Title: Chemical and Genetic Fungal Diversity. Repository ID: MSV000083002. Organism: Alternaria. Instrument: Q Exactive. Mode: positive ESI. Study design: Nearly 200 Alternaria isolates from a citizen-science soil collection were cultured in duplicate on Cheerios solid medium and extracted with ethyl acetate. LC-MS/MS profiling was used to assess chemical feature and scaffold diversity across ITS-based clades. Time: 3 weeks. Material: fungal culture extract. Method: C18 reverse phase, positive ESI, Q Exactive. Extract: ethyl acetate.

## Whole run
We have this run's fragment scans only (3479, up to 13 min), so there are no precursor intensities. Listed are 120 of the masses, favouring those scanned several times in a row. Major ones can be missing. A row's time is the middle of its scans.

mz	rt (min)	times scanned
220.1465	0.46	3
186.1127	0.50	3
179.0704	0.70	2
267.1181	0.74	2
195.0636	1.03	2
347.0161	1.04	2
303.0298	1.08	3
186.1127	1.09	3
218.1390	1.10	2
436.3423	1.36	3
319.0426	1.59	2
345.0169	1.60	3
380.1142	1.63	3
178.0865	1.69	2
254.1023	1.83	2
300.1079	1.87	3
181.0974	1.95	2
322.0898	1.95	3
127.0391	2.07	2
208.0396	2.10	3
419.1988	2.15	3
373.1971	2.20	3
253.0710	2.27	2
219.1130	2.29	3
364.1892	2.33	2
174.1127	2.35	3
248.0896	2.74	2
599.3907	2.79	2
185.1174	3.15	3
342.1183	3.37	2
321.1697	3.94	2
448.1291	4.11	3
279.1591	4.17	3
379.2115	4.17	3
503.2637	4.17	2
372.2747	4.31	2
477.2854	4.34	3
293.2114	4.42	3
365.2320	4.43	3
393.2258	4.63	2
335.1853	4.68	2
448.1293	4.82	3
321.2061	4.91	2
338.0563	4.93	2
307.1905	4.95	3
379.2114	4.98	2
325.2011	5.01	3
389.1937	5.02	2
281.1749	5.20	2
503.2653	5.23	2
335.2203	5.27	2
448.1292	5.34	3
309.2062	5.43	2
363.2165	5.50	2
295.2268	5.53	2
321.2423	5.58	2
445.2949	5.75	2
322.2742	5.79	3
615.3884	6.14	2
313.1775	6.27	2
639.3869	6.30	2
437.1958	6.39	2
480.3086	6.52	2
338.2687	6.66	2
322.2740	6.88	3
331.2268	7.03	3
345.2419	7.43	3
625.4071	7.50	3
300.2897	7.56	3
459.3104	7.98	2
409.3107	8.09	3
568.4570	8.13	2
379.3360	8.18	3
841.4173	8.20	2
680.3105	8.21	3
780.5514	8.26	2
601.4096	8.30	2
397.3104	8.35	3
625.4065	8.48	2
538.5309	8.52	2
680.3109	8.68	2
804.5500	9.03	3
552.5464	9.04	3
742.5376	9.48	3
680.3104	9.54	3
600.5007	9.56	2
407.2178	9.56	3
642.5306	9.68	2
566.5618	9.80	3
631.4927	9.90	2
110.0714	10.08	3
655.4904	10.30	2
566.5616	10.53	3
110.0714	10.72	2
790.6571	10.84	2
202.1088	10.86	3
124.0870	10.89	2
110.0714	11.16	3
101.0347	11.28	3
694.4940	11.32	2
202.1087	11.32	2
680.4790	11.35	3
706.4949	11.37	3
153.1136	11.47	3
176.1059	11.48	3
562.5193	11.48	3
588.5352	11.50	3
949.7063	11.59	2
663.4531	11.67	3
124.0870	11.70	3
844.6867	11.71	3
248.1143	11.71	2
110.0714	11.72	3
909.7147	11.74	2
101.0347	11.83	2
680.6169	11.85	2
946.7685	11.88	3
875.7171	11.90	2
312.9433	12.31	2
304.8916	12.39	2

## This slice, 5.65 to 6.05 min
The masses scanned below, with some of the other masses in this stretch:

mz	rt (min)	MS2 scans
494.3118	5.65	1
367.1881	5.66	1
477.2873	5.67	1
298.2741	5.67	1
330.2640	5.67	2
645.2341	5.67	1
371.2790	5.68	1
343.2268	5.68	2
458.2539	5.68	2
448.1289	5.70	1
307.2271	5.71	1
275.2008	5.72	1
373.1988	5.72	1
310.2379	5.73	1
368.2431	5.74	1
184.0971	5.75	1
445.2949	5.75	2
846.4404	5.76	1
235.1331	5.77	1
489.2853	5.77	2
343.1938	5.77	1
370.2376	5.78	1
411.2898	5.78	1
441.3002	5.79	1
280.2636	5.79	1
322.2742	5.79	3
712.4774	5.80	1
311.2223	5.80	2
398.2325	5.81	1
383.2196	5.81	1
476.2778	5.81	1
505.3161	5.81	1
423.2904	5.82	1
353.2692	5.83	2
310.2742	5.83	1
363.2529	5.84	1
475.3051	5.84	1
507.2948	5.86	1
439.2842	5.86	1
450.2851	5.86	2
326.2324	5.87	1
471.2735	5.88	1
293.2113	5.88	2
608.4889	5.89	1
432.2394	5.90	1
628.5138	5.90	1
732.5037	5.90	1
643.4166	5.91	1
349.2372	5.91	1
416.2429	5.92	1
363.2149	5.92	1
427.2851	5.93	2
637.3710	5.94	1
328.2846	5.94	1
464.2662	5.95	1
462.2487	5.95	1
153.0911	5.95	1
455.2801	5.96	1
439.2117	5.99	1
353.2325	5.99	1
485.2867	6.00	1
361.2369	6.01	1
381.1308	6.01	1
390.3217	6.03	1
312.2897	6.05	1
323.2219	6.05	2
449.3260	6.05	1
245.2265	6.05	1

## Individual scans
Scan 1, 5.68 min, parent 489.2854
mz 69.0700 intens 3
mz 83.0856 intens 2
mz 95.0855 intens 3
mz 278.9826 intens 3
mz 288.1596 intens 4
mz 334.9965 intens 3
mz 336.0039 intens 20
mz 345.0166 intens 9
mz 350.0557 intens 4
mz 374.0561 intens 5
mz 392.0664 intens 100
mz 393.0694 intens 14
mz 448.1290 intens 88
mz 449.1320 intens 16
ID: Ion formula C28H41O7+; adduct and structure open. This scan alone may not settle the call. Much of the strong signal is not assigned to this ion.

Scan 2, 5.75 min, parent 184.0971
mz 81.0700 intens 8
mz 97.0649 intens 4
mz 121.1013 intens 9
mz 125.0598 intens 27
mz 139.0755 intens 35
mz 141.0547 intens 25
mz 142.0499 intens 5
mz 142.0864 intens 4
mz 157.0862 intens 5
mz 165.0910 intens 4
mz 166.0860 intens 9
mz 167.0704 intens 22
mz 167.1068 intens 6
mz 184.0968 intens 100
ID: Ion C9H14NO3+, likely [M+H]+ of C9H13NO3; structure open.
Possible structures for C9H13NO3 [M+H]+ (probability): 3-Aipta, CC(=O)C1=C(O)C(C(C)C)NC1=O, p=20%; something else, p=80%
Assigned peaks: 81.0700 = C6H9+; 97.0649 = C6H9O+ (C3H5NO2 lost); 125.0598 = C7H9O2+ (C2H5NO lost); 139.0755 = C8H11O2+ (CH3NO lost); 141.0547 = C7H9O3+ (C2H5N lost); 142.0499 = C6H8NO3+ (C3H6 lost); 142.0864 = C7H12NO2+ (C2H2O lost); 157.0862 = C8H13O3+ (HCN lost); 166.0860 = C9H12NO2+ (H2O lost); 167.0704 = C9H11O3+ (NH3 lost); 184.0968 = precursor

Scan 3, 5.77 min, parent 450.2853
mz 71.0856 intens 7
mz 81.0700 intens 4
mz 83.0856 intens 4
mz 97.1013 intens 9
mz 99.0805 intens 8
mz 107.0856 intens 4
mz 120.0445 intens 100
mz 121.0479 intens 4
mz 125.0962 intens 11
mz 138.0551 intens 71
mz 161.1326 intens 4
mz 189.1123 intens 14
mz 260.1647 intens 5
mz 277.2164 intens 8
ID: Ion C25H40NO6+, likely [M+H]+ of C25H39NO6; structure open.
Assigned peaks: 71.0856 = C5H11+; 83.0856 = C6H11+; 97.1013 = C7H13+; 99.0805 = C6H11O+; 120.0445 = C7H6NO+; 125.0962 = C8H13O+; 138.0551 = C7H8NO2+; 161.1326 = C12H17+; 189.1123 = C9H17O4+; 260.1647 = C16H22NO2+; 277.2164 = C18H29O2+

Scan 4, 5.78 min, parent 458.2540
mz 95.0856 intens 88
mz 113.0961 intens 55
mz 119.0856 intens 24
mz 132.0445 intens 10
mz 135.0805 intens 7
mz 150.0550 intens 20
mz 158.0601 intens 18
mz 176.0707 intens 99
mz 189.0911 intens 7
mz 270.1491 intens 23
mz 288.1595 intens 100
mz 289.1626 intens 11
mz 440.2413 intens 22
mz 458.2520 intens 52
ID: Ion formula C26H36NO6+; adduct and structure open.
Assigned peaks: 95.0856 = C7H11+; 113.0961 = C7H13O+; 119.0856 = C9H11+; 132.0445 = C8H6NO+; 135.0805 = C9H11O+; 150.0550 = C8H8NO2+; 158.0601 = C10H8NO+; 176.0707 = C10H10NO2+; 189.0911 = C12H13O2+; 270.1491 = C17H20NO2+; 288.1595 = C17H22NO3+; 458.2520 = precursor

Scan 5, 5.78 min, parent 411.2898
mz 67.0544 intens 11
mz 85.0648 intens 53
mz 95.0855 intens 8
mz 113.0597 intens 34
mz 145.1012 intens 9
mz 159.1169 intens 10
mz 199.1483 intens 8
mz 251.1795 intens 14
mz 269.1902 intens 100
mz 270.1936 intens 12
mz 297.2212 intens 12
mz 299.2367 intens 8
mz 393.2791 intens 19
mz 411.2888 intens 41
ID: Ion formula C27H39O3+; adduct and structure open.
Assigned peaks: 67.0544 = C5H7+; 85.0648 = C5H9O+; 95.0855 = C7H11+; 113.0597 = C6H9O2+; 145.1012 = C11H13+; 159.1169 = C12H15+; 199.1483 = C15H19+; 251.1795 = C19H23+; 269.1902 = C19H25O+; 297.2212 = C21H29O+; 299.2367 = C21H31O+; 393.2791 = C27H37O2+ (H2O lost); 411.2888 = precursor

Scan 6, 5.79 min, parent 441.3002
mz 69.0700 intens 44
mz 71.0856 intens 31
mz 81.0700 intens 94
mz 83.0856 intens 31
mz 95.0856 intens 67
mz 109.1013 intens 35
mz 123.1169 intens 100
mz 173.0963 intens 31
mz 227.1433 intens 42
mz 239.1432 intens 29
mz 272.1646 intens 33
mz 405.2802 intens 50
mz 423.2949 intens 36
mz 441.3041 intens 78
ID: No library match. Formula candidates: C28H41O4+ 0.86. Under C28H41O4+: peaks explained: 405.2802 C28H37O2+, 239.1432 C17H19O+, 227.1433 C16H19O+, 173.0963 C12H13O+, 123.1169 C9H15+, 109.1013 C8H13+, 95.0856 C7H11+, 83.0856 C6H11+, 81.0700 C6H9+, 71.0856 C5H11+, 69.0700 C5H9+. Mass differences fit 2 H2O to 405.2802.

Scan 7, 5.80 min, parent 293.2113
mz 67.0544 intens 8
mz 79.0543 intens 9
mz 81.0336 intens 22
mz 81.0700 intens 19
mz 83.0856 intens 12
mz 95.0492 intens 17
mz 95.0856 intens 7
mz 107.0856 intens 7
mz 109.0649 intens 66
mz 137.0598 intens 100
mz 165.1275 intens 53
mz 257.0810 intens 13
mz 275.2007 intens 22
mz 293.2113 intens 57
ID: Ion formula C18H29O3+; adduct and structure open.
Assigned peaks: 67.0544 = C5H7+; 79.0543 = C6H7+; 81.0336 = C5H5O+; 81.0700 = C6H9+; 83.0856 = C6H11+; 95.0492 = C6H7O+; 95.0856 = C7H11+; 107.0856 = C8H11+; 109.0649 = C7H9O+; 137.0598 = C8H9O2+; 165.1275 = C11H17O+; 275.2007 = C18H27O2+ (H2O lost); 293.2113 = precursor

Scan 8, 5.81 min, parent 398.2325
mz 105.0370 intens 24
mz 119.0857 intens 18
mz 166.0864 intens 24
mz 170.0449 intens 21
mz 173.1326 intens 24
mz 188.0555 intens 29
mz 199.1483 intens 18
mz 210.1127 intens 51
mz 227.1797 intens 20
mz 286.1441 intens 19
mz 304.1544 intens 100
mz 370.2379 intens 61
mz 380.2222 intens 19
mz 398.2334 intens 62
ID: Ion C24H32NO4+, likely [M+H]+ of C24H31NO4; structure open.
Possible structures for C24H31NO4 [M+H]+ (probability): Altercrasin E, CC=CC1C=C2C=CC3CC(C)CCC3C2(C)C(=O)C12C(=O)NC(C(C)O)C2=O, p=10%; CC=CC=CC1C=CC2CC(C)C=CC2C1(C)C(O)=C1C(=O)NC(C(C)O)C1=O (in silico), p=10%; something else, p=80%
Assigned peaks: 119.0857 = C9H11+; 166.0864 = C9H12NO2+; 170.0449 = C7H8NO4+; 173.1326 = C13H17+; 199.1483 = C15H19+; 210.1127 = C11H16NO3+; 227.1797 = C17H23+; 286.1441 = C17H20NO3+; 304.1544 = C17H22NO4+ (C7H10 lost); 370.2379 = C23H32NO3+ (CO lost); 380.2222 = C24H30NO3+ (H2O lost); 398.2334 = precursor

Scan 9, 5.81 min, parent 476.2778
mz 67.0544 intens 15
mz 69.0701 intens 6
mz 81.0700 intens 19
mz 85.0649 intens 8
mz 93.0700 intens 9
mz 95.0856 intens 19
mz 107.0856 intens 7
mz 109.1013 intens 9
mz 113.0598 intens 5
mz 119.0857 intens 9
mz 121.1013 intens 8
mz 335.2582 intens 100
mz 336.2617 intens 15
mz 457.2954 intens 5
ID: Fragments are those of a lysophosphatidylethanolamine. Mass fits LPE 18:3, C23H42NO7P, as [M+H]+.
Assigned peaks: 67.0544 = C5H7+; 69.0701 = C5H9+; 81.0700 = C6H9+; 85.0649 = C5H9O+; 93.0700 = C7H9+; 95.0856 = C7H11+; 107.0856 = C8H11+; 109.1013 = C8H13+; 113.0598 = C6H9O2+; 119.0857 = C9H11+; 335.2582 = C21H35O3+

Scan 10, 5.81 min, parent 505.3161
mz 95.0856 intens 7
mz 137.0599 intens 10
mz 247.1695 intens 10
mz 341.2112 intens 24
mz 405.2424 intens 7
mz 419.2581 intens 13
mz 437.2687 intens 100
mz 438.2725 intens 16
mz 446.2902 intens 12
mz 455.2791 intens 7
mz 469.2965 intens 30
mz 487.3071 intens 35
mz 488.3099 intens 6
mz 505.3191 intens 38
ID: Ion formula C29H45O7+; adduct and structure open.
Assigned peaks: 95.0856 = C7H11+; 137.0599 = C8H9O2+; 247.1695 = C16H23O2+; 341.2112 = C22H29O3+; 405.2424 = C27H33O3+; 419.2581 = C28H35O3+; 437.2687 = C28H37O4+; 455.2791 = C28H39O5+; 469.2965 = C29H41O5+ (2 H2O lost); 487.3071 = C29H43O6+ (H2O lost); 505.3191 = precursor

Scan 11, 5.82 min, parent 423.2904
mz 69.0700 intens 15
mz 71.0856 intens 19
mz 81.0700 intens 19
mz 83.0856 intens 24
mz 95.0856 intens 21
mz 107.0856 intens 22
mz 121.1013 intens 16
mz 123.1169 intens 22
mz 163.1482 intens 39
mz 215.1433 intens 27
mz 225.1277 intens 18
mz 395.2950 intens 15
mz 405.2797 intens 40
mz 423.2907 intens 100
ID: Ion formula C28H39O3+; adduct and structure open.
Assigned peaks: 69.0700 = C5H9+; 71.0856 = C5H11+; 81.0700 = C6H9+; 83.0856 = C6H11+; 95.0856 = C7H11+; 107.0856 = C8H11+; 123.1169 = C9H15+; 163.1482 = C12H19+; 215.1433 = C15H19O+; 225.1277 = C16H17O+; 395.2950 = C27H39O2+ (CO lost); 405.2797 = C28H37O2+ (H2O lost); 423.2907 = precursor

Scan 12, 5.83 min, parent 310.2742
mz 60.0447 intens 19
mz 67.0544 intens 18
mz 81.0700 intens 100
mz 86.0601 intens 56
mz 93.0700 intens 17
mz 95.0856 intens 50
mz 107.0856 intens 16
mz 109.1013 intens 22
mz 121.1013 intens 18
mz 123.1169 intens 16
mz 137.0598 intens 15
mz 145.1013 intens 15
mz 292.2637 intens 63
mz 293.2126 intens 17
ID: Ion formula C19H36NO2+; adduct and structure open.
Assigned peaks: 60.0447 = C2H6NO+; 67.0544 = C5H7+; 81.0700 = C6H9+; 86.0601 = C4H8NO+; 93.0700 = C7H9+; 95.0856 = C7H11+; 107.0856 = C8H11+; 109.1013 = C8H13+; 123.1169 = C9H15+; 137.0598 = C8H9O2+; 145.1013 = C11H13+; 292.2637 = C19H34NO+ (H2O lost)

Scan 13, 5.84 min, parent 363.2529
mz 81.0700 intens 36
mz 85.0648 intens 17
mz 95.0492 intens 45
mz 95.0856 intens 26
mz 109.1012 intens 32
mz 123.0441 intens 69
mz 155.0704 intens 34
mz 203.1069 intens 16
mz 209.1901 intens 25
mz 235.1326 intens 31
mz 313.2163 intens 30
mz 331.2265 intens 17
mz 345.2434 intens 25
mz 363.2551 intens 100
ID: Ion formula C22H35O4+; adduct and structure open. Class: Prenol lipids.
Assigned peaks: 81.0700 = C6H9+; 85.0648 = C5H9O+; 95.0492 = C6H7O+; 95.0856 = C7H11+; 109.1012 = C8H13+; 123.0441 = C7H7O2+; 155.0704 = C8H11O3+; 203.1069 = C13H15O2+; 209.1901 = C14H25O+; 235.1326 = C14H19O3+; 313.2163 = C21H29O2+; 331.2265 = C21H31O3+ (CH4O lost); 345.2434 = C22H33O3+ (H2O lost); 363.2551 = precursor

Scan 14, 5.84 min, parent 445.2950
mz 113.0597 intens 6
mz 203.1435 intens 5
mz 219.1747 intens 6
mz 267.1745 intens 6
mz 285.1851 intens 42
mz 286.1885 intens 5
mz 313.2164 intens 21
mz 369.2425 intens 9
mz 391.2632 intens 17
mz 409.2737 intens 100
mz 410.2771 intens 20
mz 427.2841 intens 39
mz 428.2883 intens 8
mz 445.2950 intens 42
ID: Ion formula C27H41O5+; adduct and structure open.
Assigned peaks: 113.0597 = C6H9O2+; 203.1435 = C14H19O+; 219.1747 = C15H23O+; 267.1745 = C19H23O+; 285.1851 = C19H25O2+; 313.2164 = C21H29O2+; 369.2425 = C24H33O3+ (C3H8O2 lost); 391.2632 = C27H35O2+ (3 H2O lost); 409.2737 = C27H37O3+ (2 H2O lost); 427.2841 = C27H39O4+ (H2O lost); 445.2950 = precursor

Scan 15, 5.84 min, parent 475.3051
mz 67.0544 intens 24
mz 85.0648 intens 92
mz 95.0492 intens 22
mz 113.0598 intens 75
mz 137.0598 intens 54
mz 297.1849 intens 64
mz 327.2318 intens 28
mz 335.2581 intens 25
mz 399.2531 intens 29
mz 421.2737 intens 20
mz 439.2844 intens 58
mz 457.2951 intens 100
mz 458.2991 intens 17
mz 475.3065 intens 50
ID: Ion formula C28H43O6+; adduct and structure open.
Assigned peaks: 67.0544 = C5H7+; 85.0648 = C5H9O+; 95.0492 = C6H7O+; 113.0598 = C6H9O2+; 137.0598 = C8H9O2+; 297.1849 = C20H25O2+; 327.2318 = C22H31O2+; 335.2581 = C21H35O3+; 399.2531 = C25H35O4+ (C3H8O2 lost); 421.2737 = C28H37O3+ (3 H2O lost); 439.2844 = C28H39O4+ (2 H2O lost); 457.2951 = C28H41O5+ (H2O lost); 475.3065 = precursor

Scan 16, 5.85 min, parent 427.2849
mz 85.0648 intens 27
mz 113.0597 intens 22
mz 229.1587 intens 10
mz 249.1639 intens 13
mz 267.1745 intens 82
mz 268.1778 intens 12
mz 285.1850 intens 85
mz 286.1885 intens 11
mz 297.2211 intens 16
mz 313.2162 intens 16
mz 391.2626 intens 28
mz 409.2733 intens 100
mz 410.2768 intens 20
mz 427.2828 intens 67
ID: Ion formula C27H39O4+; adduct and structure open. Class: Steroids and steroid derivatives.
Assigned peaks: 85.0648 = C5H9O+; 113.0597 = C6H9O2+; 229.1587 = C16H21O+; 249.1639 = C19H21+; 267.1745 = C19H23O+; 285.1850 = C19H25O2+; 297.2211 = C21H29O+; 313.2162 = C21H29O2+; 391.2626 = C27H35O2+ (2 H2O lost); 409.2733 = C27H37O3+ (H2O lost); 427.2828 = precursor

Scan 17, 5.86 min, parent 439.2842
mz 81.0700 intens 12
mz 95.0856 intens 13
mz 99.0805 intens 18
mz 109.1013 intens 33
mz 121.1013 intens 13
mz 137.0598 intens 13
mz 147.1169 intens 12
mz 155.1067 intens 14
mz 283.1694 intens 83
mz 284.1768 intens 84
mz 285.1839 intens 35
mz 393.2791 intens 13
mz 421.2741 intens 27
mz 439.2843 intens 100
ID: Ion formula C28H39O4+; adduct and structure open.
Assigned peaks: 81.0700 = C6H9+; 95.0856 = C7H11+; 99.0805 = C6H11O+; 109.1013 = C8H13+; 137.0598 = C8H9O2+; 147.1169 = C11H15+; 155.1067 = C9H15O2+; 283.1694 = C19H23O2+; 284.1768 = C19H24O2+•; 393.2791 = C27H37O2+ (CH2O2 lost); 421.2741 = C28H37O3+ (H2O lost); 439.2843 = precursor

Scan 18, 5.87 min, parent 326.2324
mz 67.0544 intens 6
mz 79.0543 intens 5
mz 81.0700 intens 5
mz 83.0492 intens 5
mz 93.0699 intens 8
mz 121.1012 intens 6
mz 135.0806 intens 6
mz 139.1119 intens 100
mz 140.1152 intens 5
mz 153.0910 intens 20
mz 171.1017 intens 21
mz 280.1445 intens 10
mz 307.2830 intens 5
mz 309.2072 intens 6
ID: Ion formula C18H32NO4+; adduct and structure open.
Assigned peaks: 67.0544 = C5H7+; 79.0543 = C6H7+; 81.0700 = C6H9+; 83.0492 = C5H7O+; 93.0699 = C7H9+; 135.0806 = C9H11O+; 139.1119 = C9H15O+; 153.0910 = C9H13O2+; 171.1017 = C9H15O3+; 309.2072 = C18H29O4+ (NH3 lost)

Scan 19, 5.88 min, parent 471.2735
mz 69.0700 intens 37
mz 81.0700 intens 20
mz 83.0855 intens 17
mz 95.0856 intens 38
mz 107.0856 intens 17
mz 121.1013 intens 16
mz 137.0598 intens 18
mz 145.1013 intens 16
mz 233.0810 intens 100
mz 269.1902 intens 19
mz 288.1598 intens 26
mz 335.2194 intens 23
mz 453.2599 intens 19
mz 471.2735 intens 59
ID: Ion formula C28H39O6+; adduct and structure open.
Assigned peaks: 69.0700 = C5H9+; 81.0700 = C6H9+; 83.0855 = C6H11+; 95.0856 = C7H11+; 107.0856 = C8H11+; 137.0598 = C8H9O2+; 145.1013 = C11H13+; 233.0810 = C13H13O4+; 269.1902 = C19H25O+; 471.2735 = precursor

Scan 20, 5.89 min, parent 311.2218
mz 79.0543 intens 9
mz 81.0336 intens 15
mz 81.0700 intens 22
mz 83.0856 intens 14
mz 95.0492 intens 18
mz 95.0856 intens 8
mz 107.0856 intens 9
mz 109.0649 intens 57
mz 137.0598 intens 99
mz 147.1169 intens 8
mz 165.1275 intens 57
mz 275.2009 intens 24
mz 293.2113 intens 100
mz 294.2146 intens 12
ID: Ion formula C18H31O4+; adduct and structure open.
Assigned peaks: 79.0543 = C6H7+; 81.0336 = C5H5O+; 81.0700 = C6H9+; 83.0856 = C6H11+; 95.0492 = C6H7O+; 95.0856 = C7H11+; 107.0856 = C8H11+; 109.0649 = C7H9O+; 137.0598 = C8H9O2+; 147.1169 = C11H15+; 165.1275 = C11H17O+; 275.2009 = C18H27O2+ (2 H2O lost); 293.2113 = C18H29O3+ (H2O lost)

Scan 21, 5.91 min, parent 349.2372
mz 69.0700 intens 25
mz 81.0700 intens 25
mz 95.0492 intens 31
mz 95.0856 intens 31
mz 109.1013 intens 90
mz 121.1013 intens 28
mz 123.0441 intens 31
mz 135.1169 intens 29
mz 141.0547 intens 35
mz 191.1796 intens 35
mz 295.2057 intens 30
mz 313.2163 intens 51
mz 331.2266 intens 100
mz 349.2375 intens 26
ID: Ion C21H33O4+, likely [M+H]+ of C21H32O4; structure open.
Assigned peaks: 69.0700 = C5H9+; 81.0700 = C6H9+; 95.0492 = C6H7O+; 95.0856 = C7H11+; 109.1013 = C8H13+; 123.0441 = C7H7O2+; 135.1169 = C10H15+; 141.0547 = C7H9O3+; 191.1796 = C14H23+; 295.2057 = C21H27O+ (3 H2O lost); 313.2163 = C21H29O2+ (2 H2O lost); 331.2266 = C21H31O3+ (H2O lost); 349.2375 = precursor

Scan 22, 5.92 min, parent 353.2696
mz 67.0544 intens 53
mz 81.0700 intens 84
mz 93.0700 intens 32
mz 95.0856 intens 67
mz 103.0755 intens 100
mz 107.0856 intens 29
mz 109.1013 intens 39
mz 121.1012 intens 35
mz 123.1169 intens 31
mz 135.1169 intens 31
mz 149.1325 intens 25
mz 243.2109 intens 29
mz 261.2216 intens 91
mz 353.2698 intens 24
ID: Lipid MG 18:3 (C21H36O4, [M+H]+); chains and positions are not fixed.
Assigned peaks: 67.0544 = C5H7+; 81.0700 = C6H9+; 93.0700 = C7H9+; 95.0856 = C7H11+; 103.0755 = C5H11O2+; 107.0856 = C8H11+; 109.1013 = C8H13+; 123.1169 = C9H15+; 135.1169 = C10H15+; 149.1325 = C11H17+; 243.2109 = C18H27+; 261.2216 = C18H29O+ (C3H8O3 lost); 353.2698 = precursor

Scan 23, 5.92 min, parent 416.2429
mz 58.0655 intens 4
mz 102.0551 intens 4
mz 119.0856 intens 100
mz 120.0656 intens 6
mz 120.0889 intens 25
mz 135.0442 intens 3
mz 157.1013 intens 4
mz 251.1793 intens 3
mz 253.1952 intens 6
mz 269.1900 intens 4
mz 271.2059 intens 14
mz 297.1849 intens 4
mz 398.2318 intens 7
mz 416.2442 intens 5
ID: Ion formula C24H34NO5+; adduct and structure open.
Assigned peaks: 102.0551 = C4H8NO2+; 119.0856 = C9H11+; 120.0656 = C4H10NO3+; 253.1952 = C19H25+; 271.2059 = C19H27O+; 398.2318 = C24H32NO4+ (H2O lost); 416.2442 = precursor

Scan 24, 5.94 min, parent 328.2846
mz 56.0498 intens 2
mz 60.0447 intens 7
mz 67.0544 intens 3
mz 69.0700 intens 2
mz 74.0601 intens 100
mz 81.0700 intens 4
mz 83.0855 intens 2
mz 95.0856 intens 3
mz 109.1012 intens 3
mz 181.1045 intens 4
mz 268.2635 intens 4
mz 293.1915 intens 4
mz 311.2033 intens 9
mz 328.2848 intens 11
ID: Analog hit: 3-hydroxyhexadecanoyl serine | CCCCCCCCCCCCCC(O)CC(=O)NC(CO)C(=O)O | [M+H]+ | delta -31.9898 | -O2. That gives C19H37NO3 ([M+H]+). The formula is firmer than the structure.
Assigned peaks: 56.0498 = C3H6N+; 60.0447 = C2H6NO+; 67.0544 = C5H7+; 69.0700 = C5H9+; 74.0601 = C3H8NO+; 81.0700 = C6H9+; 83.0855 = C6H11+; 95.0856 = C7H11+; 109.1012 = C8H13+; 328.2848 = precursor

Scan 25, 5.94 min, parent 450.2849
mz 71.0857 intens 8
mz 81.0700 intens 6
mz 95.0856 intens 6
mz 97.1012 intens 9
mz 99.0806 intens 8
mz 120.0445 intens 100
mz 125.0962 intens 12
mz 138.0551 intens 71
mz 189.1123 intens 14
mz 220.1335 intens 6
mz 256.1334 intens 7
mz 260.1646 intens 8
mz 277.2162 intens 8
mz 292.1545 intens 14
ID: Ion C25H40NO6+, likely [M+H]+ of C25H39NO6; structure open.
Assigned peaks: 71.0857 = C5H11+; 81.0700 = C6H9+; 95.0856 = C7H11+; 97.1012 = C7H13+; 99.0806 = C6H11O+; 120.0445 = C7H6NO+; 125.0962 = C8H13O+; 138.0551 = C7H8NO2+; 189.1123 = C9H17O4+; 220.1335 = C13H18NO2+; 260.1646 = C16H22NO2+; 277.2162 = C18H29O2+; 292.1545 = C16H22NO4+

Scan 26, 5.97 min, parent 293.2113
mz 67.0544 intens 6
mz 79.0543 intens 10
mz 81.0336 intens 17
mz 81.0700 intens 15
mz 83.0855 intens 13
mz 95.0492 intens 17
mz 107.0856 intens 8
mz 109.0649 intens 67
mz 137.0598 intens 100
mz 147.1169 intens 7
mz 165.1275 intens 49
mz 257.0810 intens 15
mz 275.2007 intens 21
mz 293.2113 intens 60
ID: Ion formula C18H29O3+; adduct and structure open.
Assigned peaks: 67.0544 = C5H7+; 79.0543 = C6H7+; 81.0336 = C5H5O+; 81.0700 = C6H9+; 83.0855 = C6H11+; 95.0492 = C6H7O+; 107.0856 = C8H11+; 109.0649 = C7H9O+; 137.0598 = C8H9O2+; 147.1169 = C11H15+; 165.1275 = C11H17O+; 275.2007 = C18H27O2+ (H2O lost); 293.2113 = precursor

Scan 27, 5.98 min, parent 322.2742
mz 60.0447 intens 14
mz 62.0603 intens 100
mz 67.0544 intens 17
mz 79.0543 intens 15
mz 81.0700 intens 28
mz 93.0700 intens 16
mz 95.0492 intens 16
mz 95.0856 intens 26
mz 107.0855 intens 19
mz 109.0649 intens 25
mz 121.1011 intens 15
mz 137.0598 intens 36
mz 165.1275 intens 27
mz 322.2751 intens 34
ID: [M+H]+ of NAE 18:3, C20H35NO2 (rule-based lipid annotation).
Assigned peaks: 60.0447 = C2H6NO+; 62.0603 = C2H8NO+; 67.0544 = C5H7+; 79.0543 = C6H7+; 81.0700 = C6H9+; 93.0700 = C7H9+; 95.0492 = C6H7O+; 95.0856 = C7H11+; 107.0855 = C8H11+; 109.0649 = C7H9O+; 137.0598 = C8H9O2+; 165.1275 = C11H17O+; 322.2751 = precursor

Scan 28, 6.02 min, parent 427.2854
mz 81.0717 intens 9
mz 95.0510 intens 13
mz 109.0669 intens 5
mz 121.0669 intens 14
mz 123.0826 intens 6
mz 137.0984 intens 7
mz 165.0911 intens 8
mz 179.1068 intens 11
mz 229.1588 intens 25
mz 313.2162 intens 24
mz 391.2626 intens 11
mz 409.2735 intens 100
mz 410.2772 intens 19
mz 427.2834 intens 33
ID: Ion formula C27H39O4+; adduct and structure open.
Assigned peaks: 165.0911 = C10H13O2+; 179.1068 = C11H15O2+; 229.1588 = C16H21O+; 313.2162 = C21H29O2+; 391.2626 = C27H35O2+ (2 H2O lost); 409.2735 = C27H37O3+ (H2O lost); 427.2834 = precursor

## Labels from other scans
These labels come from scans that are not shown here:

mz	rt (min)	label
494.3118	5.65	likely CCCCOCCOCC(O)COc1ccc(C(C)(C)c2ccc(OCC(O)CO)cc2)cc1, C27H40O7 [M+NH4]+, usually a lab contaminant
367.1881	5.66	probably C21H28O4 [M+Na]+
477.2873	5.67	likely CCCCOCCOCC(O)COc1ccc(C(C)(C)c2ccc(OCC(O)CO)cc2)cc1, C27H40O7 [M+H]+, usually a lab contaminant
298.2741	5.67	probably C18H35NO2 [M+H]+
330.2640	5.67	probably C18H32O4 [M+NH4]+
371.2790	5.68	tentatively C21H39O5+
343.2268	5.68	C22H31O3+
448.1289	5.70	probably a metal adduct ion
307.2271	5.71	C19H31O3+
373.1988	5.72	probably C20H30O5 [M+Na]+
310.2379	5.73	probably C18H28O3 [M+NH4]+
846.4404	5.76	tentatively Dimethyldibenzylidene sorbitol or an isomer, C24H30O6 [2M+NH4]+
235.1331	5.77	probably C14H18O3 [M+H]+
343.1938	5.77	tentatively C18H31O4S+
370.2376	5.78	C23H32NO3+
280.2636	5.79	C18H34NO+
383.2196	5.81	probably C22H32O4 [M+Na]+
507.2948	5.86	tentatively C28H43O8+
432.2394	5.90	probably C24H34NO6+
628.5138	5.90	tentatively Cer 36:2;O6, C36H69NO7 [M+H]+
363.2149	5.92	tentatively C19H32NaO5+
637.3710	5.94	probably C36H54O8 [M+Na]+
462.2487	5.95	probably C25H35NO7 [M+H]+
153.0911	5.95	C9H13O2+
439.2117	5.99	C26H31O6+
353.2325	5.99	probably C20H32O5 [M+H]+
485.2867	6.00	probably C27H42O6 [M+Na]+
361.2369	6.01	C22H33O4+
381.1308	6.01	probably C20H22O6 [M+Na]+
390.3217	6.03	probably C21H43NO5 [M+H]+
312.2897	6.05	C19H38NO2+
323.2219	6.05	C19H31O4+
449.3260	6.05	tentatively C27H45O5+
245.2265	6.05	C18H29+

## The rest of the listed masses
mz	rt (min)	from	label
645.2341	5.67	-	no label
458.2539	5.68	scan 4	C26H36NO6+
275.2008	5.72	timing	probably [M+H-H2O]+ of the molecule that gives 310.2379 (C18H28O3)
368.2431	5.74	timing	probably [M+NH4]+ of the molecule that gives 373.1988 (C20H30O5)
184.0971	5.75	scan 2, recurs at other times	probably C9H13NO3 [M+H]+ (perhaps background, or a peak's tail)
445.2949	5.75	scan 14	C27H41O5+
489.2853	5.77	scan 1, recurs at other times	probably C28H41O7+ (the spectrum may be mixed) (perhaps background, or a peak's tail)
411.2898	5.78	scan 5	C27H39O3+
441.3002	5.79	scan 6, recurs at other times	no label (perhaps background, or a peak's tail)
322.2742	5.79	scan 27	NAE 18:3, C20H35NO2 [M+H]+
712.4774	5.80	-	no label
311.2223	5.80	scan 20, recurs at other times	C18H31O4+ (perhaps background, or a peak's tail)
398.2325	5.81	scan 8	probably C24H31NO4 [M+H]+
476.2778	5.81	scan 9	LPE 18:3, C23H42NO7P [M+H]+
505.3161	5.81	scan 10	C29H45O7+
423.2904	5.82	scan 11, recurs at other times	C28H39O3+ (perhaps background, or a peak's tail)
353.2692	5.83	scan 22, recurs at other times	MG 18:3, C21H36O4 [M+H]+ (perhaps background, or a peak's tail)
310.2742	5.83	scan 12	C19H36NO2+
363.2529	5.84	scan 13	C22H35O4+
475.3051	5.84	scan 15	C28H43O6+
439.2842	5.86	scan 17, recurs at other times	C28H39O4+ (perhaps background, or a peak's tail)
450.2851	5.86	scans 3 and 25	probably C25H39NO6 [M+H]+
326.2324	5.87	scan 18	C18H32NO4+
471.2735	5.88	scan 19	C28H39O6+
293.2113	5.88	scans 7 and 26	C18H29O3+
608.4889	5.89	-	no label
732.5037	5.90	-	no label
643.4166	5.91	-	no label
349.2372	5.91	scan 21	probably C21H32O4 [M+H]+
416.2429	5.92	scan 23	C24H34NO5+
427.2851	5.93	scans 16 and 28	C27H39O4+
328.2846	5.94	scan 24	probably C19H37NO3 [M+H]+
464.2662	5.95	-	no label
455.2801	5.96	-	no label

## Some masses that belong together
- At 5.72 min, 2 masses probably come from one molecule, C20H30O5: 373.1988 [M+Na]+ and 368.2431 [M+NH4]+.
- At 5.73 min, 2 masses probably come from one molecule, C18H28O3: 310.2379 [M+NH4]+ and 275.2008 [M+H-H2O]+.